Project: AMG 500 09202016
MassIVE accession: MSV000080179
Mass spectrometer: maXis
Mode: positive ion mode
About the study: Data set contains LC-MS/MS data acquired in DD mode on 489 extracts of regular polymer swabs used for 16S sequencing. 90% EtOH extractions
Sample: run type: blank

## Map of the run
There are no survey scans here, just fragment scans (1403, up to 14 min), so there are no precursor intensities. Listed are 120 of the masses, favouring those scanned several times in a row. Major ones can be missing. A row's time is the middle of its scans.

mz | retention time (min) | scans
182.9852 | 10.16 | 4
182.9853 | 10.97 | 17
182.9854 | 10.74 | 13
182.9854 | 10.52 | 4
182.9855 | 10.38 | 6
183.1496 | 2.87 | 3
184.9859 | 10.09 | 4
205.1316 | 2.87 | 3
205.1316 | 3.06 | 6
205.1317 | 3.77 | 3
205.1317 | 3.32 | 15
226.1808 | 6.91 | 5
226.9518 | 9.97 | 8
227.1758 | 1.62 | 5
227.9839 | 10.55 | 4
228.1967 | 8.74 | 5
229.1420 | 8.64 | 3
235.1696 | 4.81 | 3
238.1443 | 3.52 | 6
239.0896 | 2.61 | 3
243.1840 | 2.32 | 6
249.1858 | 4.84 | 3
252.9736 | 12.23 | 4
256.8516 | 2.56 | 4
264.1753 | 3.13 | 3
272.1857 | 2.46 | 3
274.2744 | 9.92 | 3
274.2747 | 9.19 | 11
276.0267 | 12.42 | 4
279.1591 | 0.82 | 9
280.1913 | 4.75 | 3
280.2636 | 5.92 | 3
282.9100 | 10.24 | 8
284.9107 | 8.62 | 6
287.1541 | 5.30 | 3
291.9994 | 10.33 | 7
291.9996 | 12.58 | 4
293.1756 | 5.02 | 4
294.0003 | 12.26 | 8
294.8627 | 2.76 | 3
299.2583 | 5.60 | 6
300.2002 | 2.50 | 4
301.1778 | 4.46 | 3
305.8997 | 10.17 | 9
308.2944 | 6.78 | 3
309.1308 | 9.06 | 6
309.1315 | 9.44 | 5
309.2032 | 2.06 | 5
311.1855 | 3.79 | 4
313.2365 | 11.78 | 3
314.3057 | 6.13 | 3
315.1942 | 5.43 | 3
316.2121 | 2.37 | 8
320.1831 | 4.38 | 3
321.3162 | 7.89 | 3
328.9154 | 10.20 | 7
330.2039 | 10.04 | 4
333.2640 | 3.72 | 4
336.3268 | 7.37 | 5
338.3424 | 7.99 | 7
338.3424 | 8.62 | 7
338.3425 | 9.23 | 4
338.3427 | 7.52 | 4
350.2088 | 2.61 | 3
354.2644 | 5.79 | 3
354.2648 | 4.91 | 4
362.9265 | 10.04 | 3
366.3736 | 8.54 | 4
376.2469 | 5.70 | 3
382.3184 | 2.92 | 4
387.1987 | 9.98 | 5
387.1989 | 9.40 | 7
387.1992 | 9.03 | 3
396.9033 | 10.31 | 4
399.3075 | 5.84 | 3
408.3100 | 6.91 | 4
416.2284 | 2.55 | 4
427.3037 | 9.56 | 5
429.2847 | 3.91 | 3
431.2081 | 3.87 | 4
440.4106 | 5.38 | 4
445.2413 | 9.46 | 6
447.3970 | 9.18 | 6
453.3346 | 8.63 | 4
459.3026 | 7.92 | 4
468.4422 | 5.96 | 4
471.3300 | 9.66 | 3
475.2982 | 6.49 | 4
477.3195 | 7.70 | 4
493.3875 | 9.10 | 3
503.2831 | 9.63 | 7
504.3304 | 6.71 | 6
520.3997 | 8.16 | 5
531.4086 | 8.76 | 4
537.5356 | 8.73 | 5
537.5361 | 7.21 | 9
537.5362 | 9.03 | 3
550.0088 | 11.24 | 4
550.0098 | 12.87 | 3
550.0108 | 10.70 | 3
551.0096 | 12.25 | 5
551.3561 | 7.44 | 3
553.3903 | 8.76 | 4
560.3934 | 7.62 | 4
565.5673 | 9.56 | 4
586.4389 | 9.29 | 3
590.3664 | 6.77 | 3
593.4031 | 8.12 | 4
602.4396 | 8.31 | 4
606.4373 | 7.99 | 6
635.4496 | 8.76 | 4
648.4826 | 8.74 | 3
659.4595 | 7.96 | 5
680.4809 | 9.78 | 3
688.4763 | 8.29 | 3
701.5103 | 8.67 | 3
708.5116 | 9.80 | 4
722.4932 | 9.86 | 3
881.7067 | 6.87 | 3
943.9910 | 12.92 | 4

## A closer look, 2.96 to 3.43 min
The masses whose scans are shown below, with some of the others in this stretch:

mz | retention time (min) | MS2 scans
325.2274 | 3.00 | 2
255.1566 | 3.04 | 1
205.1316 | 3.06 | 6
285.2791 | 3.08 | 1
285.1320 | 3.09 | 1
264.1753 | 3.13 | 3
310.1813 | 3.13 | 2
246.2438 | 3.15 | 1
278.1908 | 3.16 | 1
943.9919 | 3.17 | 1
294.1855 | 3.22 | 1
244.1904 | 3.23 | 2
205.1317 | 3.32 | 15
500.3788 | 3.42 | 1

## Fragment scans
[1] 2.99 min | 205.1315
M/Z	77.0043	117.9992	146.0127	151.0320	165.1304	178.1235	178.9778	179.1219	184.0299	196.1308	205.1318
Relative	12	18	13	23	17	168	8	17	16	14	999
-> Ion formula C10H18N2NaO+; adduct and structure open. A better scan would help confirm this.

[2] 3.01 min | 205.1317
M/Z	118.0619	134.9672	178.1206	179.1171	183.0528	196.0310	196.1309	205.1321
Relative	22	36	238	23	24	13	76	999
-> Ion formula probably C10H18N2NaO+.
Peaks:
118.0619: C6H9NNa+ (C4H9NO lost)
178.1206: C9H17NNaO+ (HCN lost)
205.1321: C10H18N2NaO+ (precursor)

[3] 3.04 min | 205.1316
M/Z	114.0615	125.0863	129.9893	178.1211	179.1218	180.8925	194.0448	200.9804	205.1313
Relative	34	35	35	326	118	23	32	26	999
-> Ion formula C10H18N2NaO+; adduct and structure open. A better scan would help confirm this.
Peaks:
178.1211: C9H17NNaO+ (HCN lost)
205.1313: C10H18N2NaO+ (precursor)

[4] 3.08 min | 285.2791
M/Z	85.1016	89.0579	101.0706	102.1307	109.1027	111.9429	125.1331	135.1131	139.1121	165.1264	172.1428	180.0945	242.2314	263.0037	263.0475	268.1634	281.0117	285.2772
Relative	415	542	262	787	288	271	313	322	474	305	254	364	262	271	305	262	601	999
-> Ion formula probably C18H37O2+.

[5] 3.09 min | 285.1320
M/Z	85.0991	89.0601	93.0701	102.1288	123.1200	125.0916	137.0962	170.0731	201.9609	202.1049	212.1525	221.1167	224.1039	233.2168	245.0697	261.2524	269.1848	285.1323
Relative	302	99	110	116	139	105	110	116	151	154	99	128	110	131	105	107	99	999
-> Neutral losses: CH2O2 + H2O to 221.1167. By mass alone: 93.0701 C7H9+, 89.0601 C4H9O2+.

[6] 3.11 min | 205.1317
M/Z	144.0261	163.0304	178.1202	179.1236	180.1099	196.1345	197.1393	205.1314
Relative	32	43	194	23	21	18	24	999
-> Ion formula C10H18N2NaO+; adduct and structure open. A better scan would help confirm this.
Peaks:
178.1202: C9H17NNaO+ (HCN lost)
205.1314: C10H18N2NaO+ (precursor)

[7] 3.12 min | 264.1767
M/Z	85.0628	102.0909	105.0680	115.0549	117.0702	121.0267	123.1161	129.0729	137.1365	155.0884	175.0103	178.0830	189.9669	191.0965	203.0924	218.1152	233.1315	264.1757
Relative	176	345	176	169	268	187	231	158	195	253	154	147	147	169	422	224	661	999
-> By mass alone: 123.1161 C9H15+, 117.0702 C9H9+, 115.0549 C9H7+.

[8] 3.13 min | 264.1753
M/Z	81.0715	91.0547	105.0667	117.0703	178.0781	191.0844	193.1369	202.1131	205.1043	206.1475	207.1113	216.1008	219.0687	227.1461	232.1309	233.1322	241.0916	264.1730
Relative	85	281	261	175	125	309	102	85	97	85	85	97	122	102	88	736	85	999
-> Ion formula C19H22N+; adduct and structure open.
Peaks:
91.0547: C7H7+ (C12H15N lost)
117.0703: C9H9+ (C10H13N lost)
178.0781: C14H10+•
191.0844: C15H11+ (C4H11N lost)
233.1322: C18H17+ (CH5N lost)
264.1730: C19H22N+ (precursor)

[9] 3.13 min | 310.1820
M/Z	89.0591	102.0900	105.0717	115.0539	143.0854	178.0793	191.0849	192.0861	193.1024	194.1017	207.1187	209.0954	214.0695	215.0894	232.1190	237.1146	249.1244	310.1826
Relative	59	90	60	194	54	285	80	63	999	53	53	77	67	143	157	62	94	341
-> By mass alone: 143.0854 C11H11+, 89.0591 C4H9O2+.

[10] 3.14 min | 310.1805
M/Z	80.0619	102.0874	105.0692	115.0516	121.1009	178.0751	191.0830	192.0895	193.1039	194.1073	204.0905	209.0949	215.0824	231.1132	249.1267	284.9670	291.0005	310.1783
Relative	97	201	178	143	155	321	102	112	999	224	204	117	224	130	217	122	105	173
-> Ion formula probably C20H24NO2+. Much of the strong signal is not assigned to this ion.

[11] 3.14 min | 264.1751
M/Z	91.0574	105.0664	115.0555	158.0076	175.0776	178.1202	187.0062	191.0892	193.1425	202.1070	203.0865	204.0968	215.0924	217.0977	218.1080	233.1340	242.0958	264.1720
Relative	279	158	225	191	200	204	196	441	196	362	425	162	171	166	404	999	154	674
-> No annotation.

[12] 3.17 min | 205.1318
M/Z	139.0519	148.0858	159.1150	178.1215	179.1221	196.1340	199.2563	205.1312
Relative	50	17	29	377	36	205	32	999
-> Ion formula probably C10H18N2NaO+. A better scan would help confirm this.

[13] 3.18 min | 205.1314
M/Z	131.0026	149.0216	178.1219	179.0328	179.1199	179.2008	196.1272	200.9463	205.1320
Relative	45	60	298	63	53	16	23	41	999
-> Ion formula C10H18N2NaO+; adduct and structure open. A better scan would help confirm this.

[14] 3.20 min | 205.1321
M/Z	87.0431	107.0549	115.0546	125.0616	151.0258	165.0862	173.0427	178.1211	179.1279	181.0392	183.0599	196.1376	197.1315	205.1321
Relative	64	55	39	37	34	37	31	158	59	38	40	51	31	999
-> Ion formula C10H18N2NaO+; adduct and structure open. A better scan would help confirm this.

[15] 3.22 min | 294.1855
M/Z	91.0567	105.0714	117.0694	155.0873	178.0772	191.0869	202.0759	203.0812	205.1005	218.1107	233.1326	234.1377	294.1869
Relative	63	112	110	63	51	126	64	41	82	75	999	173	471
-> Ion formula C20H24NO+; adduct and structure open. A better scan would help confirm this.
Peaks:
117.0694: C9H9+ (C11H15NO lost)
205.1005: C16H13+ (C4H11NO lost)
233.1326: C18H17+ (C2H7NO lost)
294.1869: C20H24NO+ (precursor)

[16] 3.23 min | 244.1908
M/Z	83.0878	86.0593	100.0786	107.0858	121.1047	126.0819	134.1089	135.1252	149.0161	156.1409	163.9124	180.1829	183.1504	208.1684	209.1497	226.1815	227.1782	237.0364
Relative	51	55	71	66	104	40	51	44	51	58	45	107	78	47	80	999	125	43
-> Ion formula C13H26NO3+; adduct and structure open.

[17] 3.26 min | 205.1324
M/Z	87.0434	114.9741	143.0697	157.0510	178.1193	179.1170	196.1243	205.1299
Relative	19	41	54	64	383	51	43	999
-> Ion formula probably C10H18N2NaO+. A better scan would help confirm this.
Peaks:
178.1193: C9H17NNaO+ (HCN lost)
205.1299: C10H18N2NaO+ (precursor)

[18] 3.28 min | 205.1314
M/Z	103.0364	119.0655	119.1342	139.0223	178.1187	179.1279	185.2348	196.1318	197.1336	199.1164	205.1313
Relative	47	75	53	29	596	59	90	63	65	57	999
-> Ion formula C10H18N2NaO+; adduct and structure open. A better scan would help confirm this.

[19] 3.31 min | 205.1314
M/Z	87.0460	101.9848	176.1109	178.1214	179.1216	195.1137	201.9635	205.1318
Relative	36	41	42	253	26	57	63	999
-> Ion formula C10H18N2NaO+; adduct and structure open. Another ion of the same compound would help confirm this.

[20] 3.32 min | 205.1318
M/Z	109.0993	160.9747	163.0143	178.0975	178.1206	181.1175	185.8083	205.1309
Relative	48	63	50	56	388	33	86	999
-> Likely formula C10H18N2O ([M+Na]+, ion C10H18N2NaO+). Another ion of the same compound would help confirm this.
Peaks:
178.1206: C9H17NNaO+ (HCN lost)
205.1309: C10H18N2NaO+ (precursor)

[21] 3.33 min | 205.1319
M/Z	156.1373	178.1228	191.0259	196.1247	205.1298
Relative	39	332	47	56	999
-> Ion formula probably C10H18N2NaO+. Another ion of the same compound would help confirm this.

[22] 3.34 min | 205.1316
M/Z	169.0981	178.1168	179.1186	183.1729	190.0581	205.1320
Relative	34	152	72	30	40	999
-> Ion formula C10H18N2NaO+; adduct and structure open. Another ion of the same compound would help confirm this.

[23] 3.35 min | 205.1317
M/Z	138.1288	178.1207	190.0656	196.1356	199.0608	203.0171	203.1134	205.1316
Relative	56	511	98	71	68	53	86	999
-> Likely formula C10H18N2O ([M+Na]+, ion C10H18N2NaO+). Another ion of the same compound would help confirm this.
Peaks:
178.1207: C9H17NNaO+ (HCN lost)
205.1316: C10H18N2NaO+ (precursor)

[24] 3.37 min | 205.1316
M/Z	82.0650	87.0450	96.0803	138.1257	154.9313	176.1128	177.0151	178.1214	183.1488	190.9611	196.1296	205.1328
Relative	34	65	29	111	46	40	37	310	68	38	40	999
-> Neutral losses: HCN to 178.1214. By mass alone: 96.0803 C6H10N+, 82.0650 C5H8N+.

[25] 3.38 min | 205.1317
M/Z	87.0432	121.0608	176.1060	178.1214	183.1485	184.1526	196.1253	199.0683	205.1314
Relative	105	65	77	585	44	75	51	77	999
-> Ion formula C10H18N2NaO+; adduct and structure open. Another ion of the same compound would help confirm this.

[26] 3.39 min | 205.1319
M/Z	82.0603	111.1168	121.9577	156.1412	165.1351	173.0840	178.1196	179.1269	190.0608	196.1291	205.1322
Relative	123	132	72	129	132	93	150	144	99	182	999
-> Ion formula C10H18N2NaO+; adduct and structure open. Another ion of the same compound would help confirm this.

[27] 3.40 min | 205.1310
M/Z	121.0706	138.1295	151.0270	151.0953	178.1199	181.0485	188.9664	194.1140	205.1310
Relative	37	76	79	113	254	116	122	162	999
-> Ion formula C10H18N2NaO+; adduct and structure open. Another ion of the same compound would help confirm this.

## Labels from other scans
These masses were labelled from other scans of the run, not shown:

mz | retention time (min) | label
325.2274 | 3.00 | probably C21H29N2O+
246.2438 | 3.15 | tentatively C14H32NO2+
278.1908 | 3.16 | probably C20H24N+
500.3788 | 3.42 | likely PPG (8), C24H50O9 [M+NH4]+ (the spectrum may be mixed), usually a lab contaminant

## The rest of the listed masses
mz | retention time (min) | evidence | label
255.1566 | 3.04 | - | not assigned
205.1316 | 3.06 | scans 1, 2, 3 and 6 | probably C10H18N2NaO+
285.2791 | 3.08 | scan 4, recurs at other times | tentatively C18H37O2+ (perhaps background, or a peak's tail)
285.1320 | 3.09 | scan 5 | not assigned
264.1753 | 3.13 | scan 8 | C19H22N+
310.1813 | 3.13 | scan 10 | tentatively C20H24NO2+ (the spectrum may be mixed)
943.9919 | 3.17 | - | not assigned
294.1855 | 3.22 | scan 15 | probably C20H24NO+
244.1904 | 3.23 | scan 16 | probably C13H26NO3+
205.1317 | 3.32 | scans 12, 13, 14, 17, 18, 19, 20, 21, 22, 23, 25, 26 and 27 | probably C10H18N2O [M+Na]+